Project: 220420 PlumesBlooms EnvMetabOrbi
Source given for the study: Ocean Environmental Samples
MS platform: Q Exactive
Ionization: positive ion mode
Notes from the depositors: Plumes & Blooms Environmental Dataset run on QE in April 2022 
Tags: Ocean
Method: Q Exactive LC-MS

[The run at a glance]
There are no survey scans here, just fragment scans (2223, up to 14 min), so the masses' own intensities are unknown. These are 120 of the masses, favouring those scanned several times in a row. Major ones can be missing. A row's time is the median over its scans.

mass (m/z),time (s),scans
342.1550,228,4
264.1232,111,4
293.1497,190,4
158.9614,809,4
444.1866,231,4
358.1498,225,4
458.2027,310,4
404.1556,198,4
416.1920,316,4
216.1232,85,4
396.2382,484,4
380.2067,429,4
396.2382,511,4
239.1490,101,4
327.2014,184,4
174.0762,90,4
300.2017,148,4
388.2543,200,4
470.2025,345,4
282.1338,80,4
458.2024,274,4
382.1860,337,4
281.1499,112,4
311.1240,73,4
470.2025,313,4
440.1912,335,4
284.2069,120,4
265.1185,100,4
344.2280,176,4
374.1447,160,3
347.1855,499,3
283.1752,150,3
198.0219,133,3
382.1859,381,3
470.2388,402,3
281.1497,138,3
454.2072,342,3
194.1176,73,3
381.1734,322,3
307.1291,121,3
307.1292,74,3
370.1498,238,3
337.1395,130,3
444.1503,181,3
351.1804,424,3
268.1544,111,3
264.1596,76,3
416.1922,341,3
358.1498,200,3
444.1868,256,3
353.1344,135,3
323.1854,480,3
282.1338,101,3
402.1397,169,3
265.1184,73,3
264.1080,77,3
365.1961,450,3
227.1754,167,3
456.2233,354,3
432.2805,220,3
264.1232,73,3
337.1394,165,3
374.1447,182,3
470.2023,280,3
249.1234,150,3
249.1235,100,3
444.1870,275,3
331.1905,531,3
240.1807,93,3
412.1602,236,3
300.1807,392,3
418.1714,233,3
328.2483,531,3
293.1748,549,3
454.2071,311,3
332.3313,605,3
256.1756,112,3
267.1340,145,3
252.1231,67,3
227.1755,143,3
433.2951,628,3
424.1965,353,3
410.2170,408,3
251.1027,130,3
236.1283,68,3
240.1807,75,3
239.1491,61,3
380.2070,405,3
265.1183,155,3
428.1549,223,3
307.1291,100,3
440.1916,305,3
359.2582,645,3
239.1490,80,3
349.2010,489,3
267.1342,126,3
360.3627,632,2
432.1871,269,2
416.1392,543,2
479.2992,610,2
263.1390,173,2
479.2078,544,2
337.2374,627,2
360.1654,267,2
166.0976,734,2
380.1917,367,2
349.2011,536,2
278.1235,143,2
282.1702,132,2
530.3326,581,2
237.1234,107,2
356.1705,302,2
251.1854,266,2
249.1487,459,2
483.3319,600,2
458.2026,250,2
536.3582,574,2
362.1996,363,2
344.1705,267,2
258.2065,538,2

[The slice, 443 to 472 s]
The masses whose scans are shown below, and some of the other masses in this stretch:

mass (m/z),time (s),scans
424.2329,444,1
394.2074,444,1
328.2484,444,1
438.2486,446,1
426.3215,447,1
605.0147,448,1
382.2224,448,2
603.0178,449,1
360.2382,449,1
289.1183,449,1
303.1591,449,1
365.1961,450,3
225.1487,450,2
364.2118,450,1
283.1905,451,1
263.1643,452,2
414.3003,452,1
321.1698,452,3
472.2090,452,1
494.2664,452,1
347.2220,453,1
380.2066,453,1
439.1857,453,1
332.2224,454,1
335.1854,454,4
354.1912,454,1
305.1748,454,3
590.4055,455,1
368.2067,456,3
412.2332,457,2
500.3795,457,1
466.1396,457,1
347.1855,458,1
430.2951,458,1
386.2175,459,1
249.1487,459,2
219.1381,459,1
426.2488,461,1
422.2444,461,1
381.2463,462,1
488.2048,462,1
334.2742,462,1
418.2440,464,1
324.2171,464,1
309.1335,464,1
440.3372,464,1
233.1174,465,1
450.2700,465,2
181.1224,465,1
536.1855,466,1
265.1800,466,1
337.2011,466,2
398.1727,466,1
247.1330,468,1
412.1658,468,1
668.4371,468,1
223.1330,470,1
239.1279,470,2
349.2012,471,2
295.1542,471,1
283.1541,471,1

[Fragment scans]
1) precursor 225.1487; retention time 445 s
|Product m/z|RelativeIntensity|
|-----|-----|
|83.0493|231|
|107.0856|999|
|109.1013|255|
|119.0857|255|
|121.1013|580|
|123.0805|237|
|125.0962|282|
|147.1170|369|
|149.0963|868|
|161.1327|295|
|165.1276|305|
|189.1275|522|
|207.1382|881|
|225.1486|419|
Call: C13H21O3+; most likely C13H20O3 as [M+H]+. No structure assigned.
Fragment ions: 83.0493 C5H7O+; 107.0856 C8H11+; 109.1013 C8H13+; 119.0857 C9H11+; 123.0805 C8H11O+; 125.0962 C8H13O+; 147.1170 C11H15+ loss of C2H6O3; 149.0963 C10H13O+ loss of C3H8O2; 161.1327 C12H17+ loss of CH2O2 + H2O; 165.1276 C11H17O+ loss of C2H4O2; 189.1275 C13H17O+ loss of 2 H2O; 207.1382 C13H19O2+ loss of H2O; 225.1486 C13H21O3+ (precursor)

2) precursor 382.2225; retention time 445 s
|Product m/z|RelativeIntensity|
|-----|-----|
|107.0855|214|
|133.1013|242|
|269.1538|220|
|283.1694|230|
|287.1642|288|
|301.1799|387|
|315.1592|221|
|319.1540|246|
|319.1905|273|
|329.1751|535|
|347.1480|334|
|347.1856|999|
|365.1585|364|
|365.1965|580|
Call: C20H32NO6+; most likely C20H28O6 as [M+NH4]+. No structure assigned.
Fragment ions: 107.0855 C8H11+; 269.1538 C18H21O2+; 283.1694 C19H23O2+; 287.1642 C18H23O3+; 301.1799 C19H25O3+; 315.1592 C19H23O4+; 319.1540 C18H23O5+; 319.1905 C19H27O4+ loss of CH5NO2; 329.1751 C20H25O4+ loss of 2 H2O + NH3; 347.1856 C20H27O5+ loss of H2O + NH3; 365.1965 C20H29O6+ loss of NH3

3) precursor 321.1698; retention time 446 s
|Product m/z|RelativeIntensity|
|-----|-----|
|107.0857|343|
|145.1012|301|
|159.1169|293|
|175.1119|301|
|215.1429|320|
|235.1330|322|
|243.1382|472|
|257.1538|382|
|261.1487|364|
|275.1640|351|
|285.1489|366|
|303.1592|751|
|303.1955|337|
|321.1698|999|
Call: The ion is C18H25O5+.
Fragment ions: 107.0857 C8H11+; 175.1119 C12H15O+; 215.1429 C15H19O+; 235.1330 C14H19O3+ loss of C4H6O2; 243.1382 C16H19O2+ loss of C2H6O3; 257.1538 C17H21O2+ loss of CH2O2 + H2O; 261.1487 C16H21O3+ loss of C2H4O2; 275.1640 C17H23O3+ loss of CH2O2; 285.1489 C18H21O3+ loss of 2 H2O; 303.1592 C18H23O4+ loss of H2O; 321.1698 C18H25O5+ (precursor)

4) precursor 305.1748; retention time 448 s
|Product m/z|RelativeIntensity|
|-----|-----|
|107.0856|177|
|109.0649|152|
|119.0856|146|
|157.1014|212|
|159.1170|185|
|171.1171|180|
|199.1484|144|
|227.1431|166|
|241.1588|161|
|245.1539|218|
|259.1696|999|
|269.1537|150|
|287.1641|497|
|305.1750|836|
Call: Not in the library, but it fragments like parthenolide (C=C1C(=O)OC2C1CCC(C)=CCCC1(C)OC21) offset by +56.0262 = +C3H4O. That gives C18H24O4 ([M+H]+). The link is tentative.
Fragment ions: 107.0856 C8H11+; 109.0649 C7H9O+; 119.0856 C9H11+; 157.1014 C12H13+; 171.1171 C13H15+; 227.1431 C16H19O+ loss of C2H6O3; 241.1588 C17H21O+ loss of CH2O2 + H2O; 245.1539 C16H21O2+ loss of C2H4O2; 259.1696 C17H23O2+ loss of CH2O2; 269.1537 C18H21O2+ loss of 2 H2O; 287.1641 C18H23O3+ loss of H2O; 305.1750 C18H25O4+ (precursor)

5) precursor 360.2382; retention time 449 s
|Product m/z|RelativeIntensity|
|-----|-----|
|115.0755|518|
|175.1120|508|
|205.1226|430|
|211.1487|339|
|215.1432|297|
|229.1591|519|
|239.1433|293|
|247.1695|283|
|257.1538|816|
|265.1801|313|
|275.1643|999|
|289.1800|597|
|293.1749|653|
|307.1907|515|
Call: C18H34NO6+; most likely C18H30O6 as [M+NH4]+. No structure assigned.
Fragment ions: 115.0755 C6H11O2+; 175.1120 C12H15O+; 211.1487 C16H19+; 215.1432 C15H19O+; 229.1591 C16H21O+; 247.1695 C16H23O2+; 257.1538 C17H21O2+; 265.1801 C16H25O3+; 275.1643 C17H23O3+; 289.1800 C18H25O3+; 293.1749 C17H25O4+; 307.1907 C18H27O4+ loss of 2 H2O + NH3

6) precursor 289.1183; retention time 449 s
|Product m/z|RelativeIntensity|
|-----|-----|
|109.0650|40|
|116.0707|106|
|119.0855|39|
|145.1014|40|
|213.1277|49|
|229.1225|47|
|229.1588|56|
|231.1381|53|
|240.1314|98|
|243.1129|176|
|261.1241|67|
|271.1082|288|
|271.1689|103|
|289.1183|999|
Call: C15H17N2O4+; most likely C15H16N2O4 as [M+H]+. No structure assigned. A better scan would help confirm this.
Fragment ions: 109.0650 C7H9O+; 116.0707 C5H10NO2+; 119.0855 C9H11+; 243.1129 C14H15N2O2+ loss of CH2O2; 261.1241 C14H17N2O3+ loss of CO; 271.1082 C15H15N2O3+ loss of H2O; 289.1183 C15H17N2O4+ (precursor)

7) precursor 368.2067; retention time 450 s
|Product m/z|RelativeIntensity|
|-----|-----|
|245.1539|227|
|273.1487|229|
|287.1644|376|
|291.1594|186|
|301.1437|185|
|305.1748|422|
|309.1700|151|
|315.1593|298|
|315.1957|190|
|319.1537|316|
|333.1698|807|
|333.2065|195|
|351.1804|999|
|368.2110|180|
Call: C19H30NO6+; most likely C19H26O6 as [M+NH4]+. No structure assigned.
Fragment ions: 245.1539 C16H21O2+; 273.1487 C17H21O3+; 287.1644 C18H23O3+; 291.1594 C17H23O4+ loss of C2H7NO2; 301.1437 C18H21O4+; 305.1748 C18H25O4+ loss of CH5NO2; 309.1700 C17H25O5+ loss of C2H5NO; 315.1593 C19H23O4+ loss of 2 H2O + NH3; 319.1537 C18H23O5+; 333.1698 C19H25O5+ loss of H2O + NH3; 351.1804 C19H27O6+ loss of NH3; 368.2110 C19H30NO6+ (precursor)

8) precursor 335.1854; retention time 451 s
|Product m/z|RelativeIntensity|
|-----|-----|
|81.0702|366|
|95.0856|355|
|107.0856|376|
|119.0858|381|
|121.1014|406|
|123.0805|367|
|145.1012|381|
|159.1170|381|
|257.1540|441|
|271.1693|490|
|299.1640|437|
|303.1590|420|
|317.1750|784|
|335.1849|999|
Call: The ion is C19H27O5+.
Fragment ions: 81.0702 C6H9+; 95.0856 C7H11+; 107.0856 C8H11+; 119.0858 C9H11+; 123.0805 C8H11O+; 257.1540 C17H21O2+ loss of C2H6O3; 271.1693 C18H23O2+ loss of CH2O2 + H2O; 299.1640 C19H23O3+ loss of 2 H2O; 303.1590 C18H23O4+ loss of CH4O; 317.1750 C19H25O4+ loss of H2O; 335.1849 C19H27O5+ (precursor)

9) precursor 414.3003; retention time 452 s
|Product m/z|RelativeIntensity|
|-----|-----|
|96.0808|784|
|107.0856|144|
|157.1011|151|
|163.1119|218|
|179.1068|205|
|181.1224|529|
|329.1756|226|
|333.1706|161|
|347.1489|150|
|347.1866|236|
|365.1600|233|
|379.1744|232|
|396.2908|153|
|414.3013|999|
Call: Ion formula probably C26H40NO3+.
Fragment ions: 96.0808 C6H10N+; 107.0856 C8H11+; 157.1011 C12H13+; 163.1119 C11H15O+; 179.1068 C11H15O2+; 181.1224 C11H17O2+; 396.2908 C26H38NO2+ loss of H2O; 414.3013 C26H40NO3+ (precursor)

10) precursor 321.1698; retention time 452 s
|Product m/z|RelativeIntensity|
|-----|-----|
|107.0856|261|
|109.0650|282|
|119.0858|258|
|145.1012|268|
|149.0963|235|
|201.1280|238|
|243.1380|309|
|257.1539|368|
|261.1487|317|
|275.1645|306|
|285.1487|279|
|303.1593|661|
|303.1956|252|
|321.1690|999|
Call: C18H25O5+; most likely C18H24O5 as [M+H]+. No structure assigned.
Fragment ions: 107.0856 C8H11+; 109.0650 C7H9O+; 119.0858 C9H11+; 149.0963 C10H13O+; 201.1280 C14H17O+; 243.1380 C16H19O2+ loss of C2H6O3; 257.1539 C17H21O2+ loss of CH2O2 + H2O; 261.1487 C16H21O3+ loss of C2H4O2; 275.1645 C17H23O3+ loss of CH2O2; 285.1487 C18H21O3+ loss of 2 H2O; 303.1593 C18H23O4+ loss of H2O; 321.1690 C18H25O5+ (precursor)

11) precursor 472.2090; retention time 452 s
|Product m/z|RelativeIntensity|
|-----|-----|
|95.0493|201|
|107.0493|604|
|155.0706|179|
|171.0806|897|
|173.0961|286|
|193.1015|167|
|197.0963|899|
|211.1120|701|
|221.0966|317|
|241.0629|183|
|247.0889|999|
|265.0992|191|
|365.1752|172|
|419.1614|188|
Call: Ion formula probably C23H35ClNO7+.
Fragment ions: 95.0493 C6H7O+; 107.0493 C7H7O+; 155.0706 C8H11O3+; 171.0806 C12H11O+; 173.0961 C12H13O+; 193.1015 C15H13+; 197.0963 C14H13O+; 211.1120 C15H15O+; 221.0966 C16H13O+; 241.0629 C12H14ClO3+; 247.0889 C15H16ClO+; 265.0992 C15H18ClO2+; 365.1752 C20H28ClNO3+•; 419.1614 C23H28ClO5+ loss of 2 H2O + NH3

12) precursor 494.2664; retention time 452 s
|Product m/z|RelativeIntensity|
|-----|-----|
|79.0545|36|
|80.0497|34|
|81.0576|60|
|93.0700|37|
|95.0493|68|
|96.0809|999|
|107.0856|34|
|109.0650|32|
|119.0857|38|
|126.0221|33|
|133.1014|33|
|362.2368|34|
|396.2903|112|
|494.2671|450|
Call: Losses from the precursor: H3PO4 to 396.2903. Tentative formulas, best first: C26H41NO6P+ 0.85. The first would be C26H40NO6P as [M+H]+. If C26H41NO6P+: assigned ions: 396.2903 C26H38NO2+, 96.0809 C6H10N+, 95.0493 C6H7O+. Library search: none.

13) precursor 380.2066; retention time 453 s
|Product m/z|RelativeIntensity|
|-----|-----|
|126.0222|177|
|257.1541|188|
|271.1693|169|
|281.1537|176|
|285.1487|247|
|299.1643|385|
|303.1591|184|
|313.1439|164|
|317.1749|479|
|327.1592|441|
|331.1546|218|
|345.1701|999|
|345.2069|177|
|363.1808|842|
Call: C20H30NO6+; most likely C20H26O6 as [M+NH4]+. No structure assigned.
Fragment ions: 257.1541 C17H21O2+; 271.1693 C18H23O2+; 281.1537 C19H21O2+; 285.1487 C18H21O3+; 299.1643 C19H23O3+; 303.1591 C18H23O4+ loss of C2H7NO2; 313.1439 C19H21O4+; 317.1749 C19H25O4+ loss of CH5NO2; 327.1592 C20H23O4+ loss of 2 H2O + NH3; 331.1546 C19H23O5+; 345.1701 C20H25O5+ loss of H2O + NH3; 363.1808 C20H27O6+ loss of NH3

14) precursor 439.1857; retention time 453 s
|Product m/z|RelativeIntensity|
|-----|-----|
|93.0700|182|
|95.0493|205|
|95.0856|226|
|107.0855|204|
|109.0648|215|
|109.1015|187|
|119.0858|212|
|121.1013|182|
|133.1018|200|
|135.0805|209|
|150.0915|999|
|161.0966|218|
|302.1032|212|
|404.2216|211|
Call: Ion formula probably C24H27N2O6+. A better scan would help confirm this.
Fragment ions: 93.0700 C7H9+; 95.0493 C6H7O+; 95.0856 C7H11+; 107.0855 C8H11+; 109.0648 C7H9O+; 109.1015 C8H13+; 119.0858 C9H11+; 150.0915 C9H12NO+; 161.0966 C11H13O+; 302.1032 C16H16NO5+

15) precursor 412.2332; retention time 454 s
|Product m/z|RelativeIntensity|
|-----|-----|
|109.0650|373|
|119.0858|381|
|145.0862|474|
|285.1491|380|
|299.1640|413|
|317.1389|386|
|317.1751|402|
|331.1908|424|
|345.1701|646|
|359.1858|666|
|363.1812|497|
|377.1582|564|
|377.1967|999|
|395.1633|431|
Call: C21H34NO7+; most likely C21H30O7 as [M+NH4]+. No structure assigned.
Fragment ions: 109.0650 C7H9O+; 119.0858 C9H11+; 285.1491 C18H21O3+; 299.1640 C19H23O3+; 317.1389 C18H21O5+; 317.1751 C19H25O4+; 331.1908 C20H27O4+; 345.1701 C20H25O5+; 359.1858 C21H27O5+ loss of 2 H2O + NH3; 363.1812 C20H27O6+; 377.1967 C21H29O6+ loss of H2O + NH3

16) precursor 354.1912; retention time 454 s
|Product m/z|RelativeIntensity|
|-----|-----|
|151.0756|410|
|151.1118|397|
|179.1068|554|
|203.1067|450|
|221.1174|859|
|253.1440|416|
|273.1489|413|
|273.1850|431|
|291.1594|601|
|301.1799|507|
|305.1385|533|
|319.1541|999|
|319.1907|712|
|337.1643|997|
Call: The ion is C18H28NO6+.
Fragment ions: 151.0756 C9H11O2+; 151.1118 C10H15O+; 179.1068 C11H15O2+; 203.1067 C13H15O2+; 221.1174 C13H17O3+; 253.1440 C14H21O4+; 273.1489 C17H21O3+; 291.1594 C17H23O4+ loss of CH5NO2; 305.1385 C17H21O5+; 319.1541 C18H23O5+ loss of H2O + NH3; 337.1643 C18H25O6+ loss of NH3

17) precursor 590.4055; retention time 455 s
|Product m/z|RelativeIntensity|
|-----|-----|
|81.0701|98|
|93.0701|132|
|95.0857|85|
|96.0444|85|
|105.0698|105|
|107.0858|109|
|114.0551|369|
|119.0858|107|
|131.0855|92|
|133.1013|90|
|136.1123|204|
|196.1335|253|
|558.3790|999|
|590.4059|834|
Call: The ion is C34H56NO7+.
Fragment ions: 81.0701 C6H9+; 93.0701 C7H9+; 95.0857 C7H11+; 96.0444 C5H6NO+; 105.0698 C8H9+; 107.0858 C8H11+; 114.0551 C5H8NO2+; 119.0858 C9H11+; 131.0855 C10H11+; 136.1123 C9H14N+; 196.1335 C11H18NO2+; 558.3790 C33H52NO6+ loss of CH4O; 590.4059 C34H56NO7+ (precursor)

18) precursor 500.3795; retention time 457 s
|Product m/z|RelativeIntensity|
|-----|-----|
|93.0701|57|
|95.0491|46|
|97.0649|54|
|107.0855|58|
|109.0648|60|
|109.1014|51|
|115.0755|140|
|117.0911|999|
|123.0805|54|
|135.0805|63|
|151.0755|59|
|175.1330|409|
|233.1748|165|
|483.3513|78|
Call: [M+NH4]+ of C24H50O9, probably PPG (8), CC(O)COC(C)COC(C)COC(C)COC(C)COC(C)COC(C)COC(C)CO.
Candidates for C24H50O9 [M+NH4]+, with the chance of each: PPG (8), CC(O)COC(C)COC(C)COC(C)COC(C)COC(C)COC(C)COC(C)CO 70%; OCCCOCCCOCCCOCCCOCCCOCCCOCCCOCCCO 5%; CC(O)COC(C)COC(C)COC(C)COCC(C)OCC(C)OCC(C)OCC(C)O 4%; other 21%
Fragment ions: 93.0701 C7H9+; 95.0491 C6H7O+; 97.0649 C6H9O+; 107.0855 C8H11+; 109.0648 C7H9O+; 109.1014 C8H13+; 115.0755 C6H11O2+; 117.0911 C6H13O2+; 123.0805 C8H11O+; 151.0755 C9H11O2+; 175.1330 C9H19O3+; 233.1748 C12H25O4+

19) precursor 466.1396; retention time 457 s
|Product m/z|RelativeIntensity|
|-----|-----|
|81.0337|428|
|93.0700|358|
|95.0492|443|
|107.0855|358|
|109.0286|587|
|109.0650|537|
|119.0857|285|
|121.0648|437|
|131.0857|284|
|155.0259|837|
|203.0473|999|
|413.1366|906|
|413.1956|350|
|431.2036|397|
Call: By mass alone: 131.0857 C10H11+, 121.0648 C8H9O+, 119.0857 C9H11+, 109.0650 C7H9O+, 109.0286 C6H5O2+, 107.0855 C8H11+, 95.0492 C6H7O+, 93.0700 C7H9+, 81.0337 C5H5O+. No formula scored well. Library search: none.

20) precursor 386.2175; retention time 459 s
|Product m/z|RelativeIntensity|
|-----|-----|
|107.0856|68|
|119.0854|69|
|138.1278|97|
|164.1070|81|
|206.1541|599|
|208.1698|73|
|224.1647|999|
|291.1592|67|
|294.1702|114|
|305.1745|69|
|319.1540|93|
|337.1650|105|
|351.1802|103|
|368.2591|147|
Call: C19H32NO7+; most likely C19H31NO7 as [M+H]+. No structure assigned.
Fragment ions: 107.0856 C8H11+; 119.0854 C9H11+; 138.1278 C9H16N+; 164.1070 C10H14NO+; 206.1541 C13H20NO+; 208.1698 C13H22NO+; 224.1647 C13H22NO2+; 291.1592 C17H23O4+; 294.1702 C16H24NO4+ loss of C3H8O3; 305.1745 C18H25O4+; 319.1540 C18H23O5+; 337.1650 C18H25O6+; 351.1802 C19H27O6+ loss of H2O + NH3

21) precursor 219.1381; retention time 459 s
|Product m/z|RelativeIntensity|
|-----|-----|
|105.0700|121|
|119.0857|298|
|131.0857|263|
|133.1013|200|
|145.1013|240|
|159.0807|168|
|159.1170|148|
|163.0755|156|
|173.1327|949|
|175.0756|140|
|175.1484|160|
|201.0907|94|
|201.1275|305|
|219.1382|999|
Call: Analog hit: parthenolide | C=C1C(=O)OC2C1CCC(C)=CCCC1(C)OC21 | [M+H-H2O]+ | delta -12.0000 | -C. That gives C14H19O2+. The scaffold is a hypothesis.
Fragment ions: 105.0700 C8H9+; 119.0857 C9H11+; 131.0857 C10H11+ loss of C4H8O2; 159.0807 C11H11O+ loss of C3H8O; 163.0755 C10H11O2+ loss of C4H8; 173.1327 C13H17+ loss of CH2O2; 175.0756 C11H11O2+ loss of C3H8; 175.1484 C13H19+ loss of CO2; 201.1275 C14H17O+ loss of H2O; 219.1382 C14H19O2+ (precursor)

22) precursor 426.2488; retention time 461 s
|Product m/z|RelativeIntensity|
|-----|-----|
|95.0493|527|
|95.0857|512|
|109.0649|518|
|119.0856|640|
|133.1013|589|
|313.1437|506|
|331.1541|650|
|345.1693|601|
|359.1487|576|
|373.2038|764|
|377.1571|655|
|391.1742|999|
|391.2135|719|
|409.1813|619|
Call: C22H36NO7+; most likely C22H32O7 as [M+NH4]+. No structure assigned.
Fragment ions: 95.0493 C6H7O+; 95.0857 C7H11+; 109.0649 C7H9O+; 119.0856 C9H11+; 313.1437 C19H21O4+; 331.1541 C19H23O5+; 345.1693 C20H25O5+

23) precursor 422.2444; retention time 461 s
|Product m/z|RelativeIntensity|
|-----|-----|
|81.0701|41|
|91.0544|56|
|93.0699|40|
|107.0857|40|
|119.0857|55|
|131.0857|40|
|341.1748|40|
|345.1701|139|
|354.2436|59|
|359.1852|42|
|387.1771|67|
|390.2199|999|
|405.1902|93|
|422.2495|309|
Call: By mass alone: 119.0857 C9H11+, 91.0544 C7H7+. No formula scored well. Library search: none.

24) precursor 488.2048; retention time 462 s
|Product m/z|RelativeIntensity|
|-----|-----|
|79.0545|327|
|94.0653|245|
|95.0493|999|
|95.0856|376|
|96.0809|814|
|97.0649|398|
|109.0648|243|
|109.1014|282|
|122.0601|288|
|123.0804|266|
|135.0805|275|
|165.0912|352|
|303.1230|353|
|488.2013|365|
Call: Tentative formulas, best first: C22H35NO9P+ 0.73; C27H31NNaO6+ 0.23. The first would be C22H34NO9P as [M+H]+. If C22H35NO9P+: fragment formulas: 303.1230 C17H19O5+, 165.0912 C10H13O2+, 123.0804 C8H11O+, 122.0601 C7H8NO+, 109.1014 C8H13+, 109.0648 C7H9O+, 97.0649 C6H9O+, 96.0809 C6H10N+, 95.0856 C7H11+, 95.0493 C6H7O+, 94.0653 C6H8N+, 79.0545 C6H7+. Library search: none.

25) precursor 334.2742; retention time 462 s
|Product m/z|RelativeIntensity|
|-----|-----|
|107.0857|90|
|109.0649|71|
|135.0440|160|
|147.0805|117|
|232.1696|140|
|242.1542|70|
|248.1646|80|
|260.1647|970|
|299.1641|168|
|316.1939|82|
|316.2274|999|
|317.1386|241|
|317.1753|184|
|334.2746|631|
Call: Ion formula probably C21H36NO2+. This spectrum alone may not be enough to confirm it. Some main peaks are unassigned, so the spectrum may be mixed.

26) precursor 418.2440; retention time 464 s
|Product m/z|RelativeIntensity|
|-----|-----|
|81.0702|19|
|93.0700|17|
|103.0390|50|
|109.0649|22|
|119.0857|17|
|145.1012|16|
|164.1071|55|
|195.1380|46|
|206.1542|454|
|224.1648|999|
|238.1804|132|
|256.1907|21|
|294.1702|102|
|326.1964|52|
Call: Ion formula probably C20H36NO8+.
Fragment ions: 103.0390 C4H7O3+; 164.1071 C10H14NO+; 195.1380 C12H19O2+; 206.1542 C13H20NO+; 224.1648 C13H22NO2+; 238.1804 C14H24NO2+; 326.1964 C17H28NO5+ loss of C3H8O3

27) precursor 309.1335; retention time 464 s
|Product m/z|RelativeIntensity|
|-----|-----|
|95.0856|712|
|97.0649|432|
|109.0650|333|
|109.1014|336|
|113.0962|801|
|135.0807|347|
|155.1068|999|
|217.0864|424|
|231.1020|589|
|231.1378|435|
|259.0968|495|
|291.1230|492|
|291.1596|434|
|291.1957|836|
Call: C16H21O6+; most likely C16H20O6 as [M+H]+. No structure assigned.
Fragment ions: 95.0856 C7H11+; 97.0649 C6H9O+; 109.0650 C7H9O+; 109.1014 C8H13+; 113.0962 C7H13O+; 155.1068 C9H15O2+; 217.0864 C13H13O3+ loss of C3H8O3; 231.1020 C14H15O3+ loss of C2H6O3; 231.1378 C15H19O2+ loss of CH2O4; 259.0968 C15H15O4+; 291.1230 C16H19O5+ loss of H2O

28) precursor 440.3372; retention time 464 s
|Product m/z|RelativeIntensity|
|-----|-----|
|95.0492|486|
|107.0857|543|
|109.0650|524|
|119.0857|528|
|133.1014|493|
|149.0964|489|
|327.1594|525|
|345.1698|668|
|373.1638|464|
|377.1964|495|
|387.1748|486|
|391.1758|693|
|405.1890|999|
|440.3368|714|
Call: Ion formula probably C25H46NO5+. This spectrum alone may not be enough to confirm it.
Fragment ions: 95.0492 C6H7O+; 107.0857 C8H11+; 109.0650 C7H9O+; 119.0857 C9H11+; 149.0964 C10H13O+; 440.3368 C25H46NO5+ (precursor)

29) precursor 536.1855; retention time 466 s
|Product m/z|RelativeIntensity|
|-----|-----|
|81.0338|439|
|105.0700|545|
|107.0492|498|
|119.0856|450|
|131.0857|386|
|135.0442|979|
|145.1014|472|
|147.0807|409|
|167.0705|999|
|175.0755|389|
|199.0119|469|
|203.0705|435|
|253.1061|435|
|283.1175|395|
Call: By mass alone: 167.0705 C9H11O3+, 131.0857 C10H11+, 119.0856 C9H11+, 107.0492 C7H7O+, 105.0700 C8H9+, 81.0338 C5H5O+. Tentative formulas, best first: C17H35N3O14P+ 0.26; C18H35ClN3O13+ 0.11; C28H30N3O6S+ 0.08. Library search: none.

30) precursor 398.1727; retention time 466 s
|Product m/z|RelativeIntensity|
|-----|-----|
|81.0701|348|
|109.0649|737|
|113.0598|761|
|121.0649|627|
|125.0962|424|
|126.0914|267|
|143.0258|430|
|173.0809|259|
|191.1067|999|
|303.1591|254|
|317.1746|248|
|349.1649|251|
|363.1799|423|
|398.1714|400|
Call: By mass alone: 173.0809 C8H13O4+, 126.0914 C7H12NO+, 125.0962 C8H13O+, 121.0649 C8H9O+, 113.0598 C6H9O2+, 109.0649 C7H9O+, 81.0701 C6H9+. Tentative formulas, best first: C19H29NO6P+ 0.26. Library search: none.

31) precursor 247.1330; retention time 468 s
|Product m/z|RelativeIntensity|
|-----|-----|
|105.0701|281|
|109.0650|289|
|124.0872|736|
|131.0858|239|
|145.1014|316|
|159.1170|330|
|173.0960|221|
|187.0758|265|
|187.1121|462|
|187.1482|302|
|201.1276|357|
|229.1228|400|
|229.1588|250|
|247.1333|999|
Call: The ion is C15H19O3+.
Fragment ions: 105.0701 C8H9+; 109.0650 C7H9O+; 131.0858 C10H11+; 173.0960 C12H13O+ loss of C3H6O2; 187.0758 C12H11O2+ loss of C3H8O; 187.1121 C13H15O+ loss of C2H4O2; 201.1276 C14H17O+ loss of CH2O2; 229.1228 C15H17O2+ loss of H2O; 247.1333 C15H19O3+ (precursor)

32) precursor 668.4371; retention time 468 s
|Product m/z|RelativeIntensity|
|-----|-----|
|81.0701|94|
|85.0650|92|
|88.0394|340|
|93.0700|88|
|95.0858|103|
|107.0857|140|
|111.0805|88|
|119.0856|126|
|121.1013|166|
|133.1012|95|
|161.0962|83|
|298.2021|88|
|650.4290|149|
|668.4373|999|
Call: The ion is C36H62NO10+.
Fragment ions: 81.0701 C6H9+; 85.0650 C5H9O+; 88.0394 C3H6NO2+; 93.0700 C7H9+; 95.0858 C7H11+; 107.0857 C8H11+; 111.0805 C7H11O+; 119.0856 C9H11+; 161.0962 C11H13O+; 298.2021 C16H28NO4+; 668.4373 C36H62NO10+ (precursor)

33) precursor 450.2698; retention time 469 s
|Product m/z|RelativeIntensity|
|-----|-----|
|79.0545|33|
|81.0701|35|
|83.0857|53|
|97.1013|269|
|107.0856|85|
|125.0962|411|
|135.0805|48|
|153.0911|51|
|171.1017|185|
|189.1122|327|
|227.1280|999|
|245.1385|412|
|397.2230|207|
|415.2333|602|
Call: Ion formula probably C21H40NO9+.
Fragment ions: 83.0857 C6H11+; 97.1013 C7H13+; 107.0856 C8H11+; 125.0962 C8H13O+; 153.0911 C9H13O2+; 171.1017 C9H15O3+; 189.1122 C9H17O4+; 227.1280 C12H19O4+; 245.1385 C12H21O5+; 397.2230 C21H33O7+ loss of 2 H2O + NH3; 415.2333 C21H35O8+ loss of H2O + NH3

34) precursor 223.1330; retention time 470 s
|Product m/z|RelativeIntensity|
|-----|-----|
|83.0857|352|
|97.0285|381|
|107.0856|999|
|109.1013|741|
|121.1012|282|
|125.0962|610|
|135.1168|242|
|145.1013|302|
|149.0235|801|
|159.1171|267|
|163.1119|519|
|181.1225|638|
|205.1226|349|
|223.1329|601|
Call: C13H19O3+; most likely C13H18O3 as [M+H]+. No structure assigned.
Fragment ions: 83.0857 C6H11+; 97.0285 C5H5O2+; 107.0856 C8H11+; 109.1013 C8H13+; 125.0962 C8H13O+ loss of C5H6O2; 135.1168 C10H15+ loss of C3H4O3; 163.1119 C11H15O+ loss of C2H4O2; 181.1225 C11H17O2+ loss of C2H2O; 205.1226 C13H17O2+ loss of H2O; 223.1329 C13H19O3+ (precursor)

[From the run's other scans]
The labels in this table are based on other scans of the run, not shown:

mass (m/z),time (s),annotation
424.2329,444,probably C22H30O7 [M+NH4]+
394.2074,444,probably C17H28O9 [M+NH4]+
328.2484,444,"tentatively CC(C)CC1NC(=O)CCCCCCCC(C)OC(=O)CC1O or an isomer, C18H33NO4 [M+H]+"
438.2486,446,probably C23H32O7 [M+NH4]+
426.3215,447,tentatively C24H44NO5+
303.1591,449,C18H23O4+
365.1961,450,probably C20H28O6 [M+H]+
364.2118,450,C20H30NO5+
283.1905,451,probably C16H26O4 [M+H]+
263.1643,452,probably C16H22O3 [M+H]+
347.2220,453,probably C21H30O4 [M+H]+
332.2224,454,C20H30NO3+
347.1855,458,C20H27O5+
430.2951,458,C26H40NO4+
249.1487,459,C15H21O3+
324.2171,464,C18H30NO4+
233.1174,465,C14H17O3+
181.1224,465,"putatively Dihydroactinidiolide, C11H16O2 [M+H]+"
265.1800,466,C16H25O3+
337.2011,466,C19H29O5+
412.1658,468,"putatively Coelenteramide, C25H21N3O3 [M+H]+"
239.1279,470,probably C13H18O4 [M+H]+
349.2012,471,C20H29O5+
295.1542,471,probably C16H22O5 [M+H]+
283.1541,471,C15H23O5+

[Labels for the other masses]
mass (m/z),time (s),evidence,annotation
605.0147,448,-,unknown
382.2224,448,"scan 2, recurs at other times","probably C20H28O6 [M+NH4]+ (perhaps background, or a peak's tail)"
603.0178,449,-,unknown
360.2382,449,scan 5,probably C18H30O6 [M+NH4]+
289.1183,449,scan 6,probably C15H16N2O4 [M+H]+
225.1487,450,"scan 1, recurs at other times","probably C13H20O3 [M+H]+ (perhaps background, or a peak's tail)"
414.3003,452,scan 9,tentatively C26H40NO3+
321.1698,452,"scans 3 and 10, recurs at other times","probably C18H24O5 [M+H]+ (perhaps background, or a peak's tail)"
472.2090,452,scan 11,tentatively C23H35ClNO7+
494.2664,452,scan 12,unknown
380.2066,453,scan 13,probably C20H26O6 [M+NH4]+
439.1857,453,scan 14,tentatively C24H27N2O6+
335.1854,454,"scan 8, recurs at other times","C19H27O5+ (perhaps background, or a peak's tail)"
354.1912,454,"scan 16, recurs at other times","C18H28NO6+ (perhaps background, or a peak's tail)"
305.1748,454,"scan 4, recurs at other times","probably C18H24O4 [M+H]+ (perhaps background, or a peak's tail)"
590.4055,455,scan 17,C34H56NO7+
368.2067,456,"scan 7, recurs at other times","probably C19H26O6 [M+NH4]+ (perhaps background, or a peak's tail)"
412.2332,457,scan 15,probably C21H30O7 [M+NH4]+
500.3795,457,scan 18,"likely PPG (8), C24H50O9 [M+NH4]+, usually a lab contaminant"
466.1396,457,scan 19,unknown
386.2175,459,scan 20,probably C19H31NO7 [M+H]+
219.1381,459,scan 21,C14H19O2+
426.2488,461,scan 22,probably C22H32O7 [M+NH4]+
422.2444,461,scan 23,unknown
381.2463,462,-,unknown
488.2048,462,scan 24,unknown
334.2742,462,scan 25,tentatively C21H36NO2+ (the spectrum may be mixed)
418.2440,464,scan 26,tentatively C20H36NO8+
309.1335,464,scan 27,probably C16H20O6 [M+H]+
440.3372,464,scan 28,tentatively C25H46NO5+
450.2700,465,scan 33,tentatively C21H40NO9+
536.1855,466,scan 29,unknown
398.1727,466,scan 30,unknown
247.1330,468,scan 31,C15H19O3+
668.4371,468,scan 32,C36H62NO10+
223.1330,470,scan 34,probably C13H18O3 [M+H]+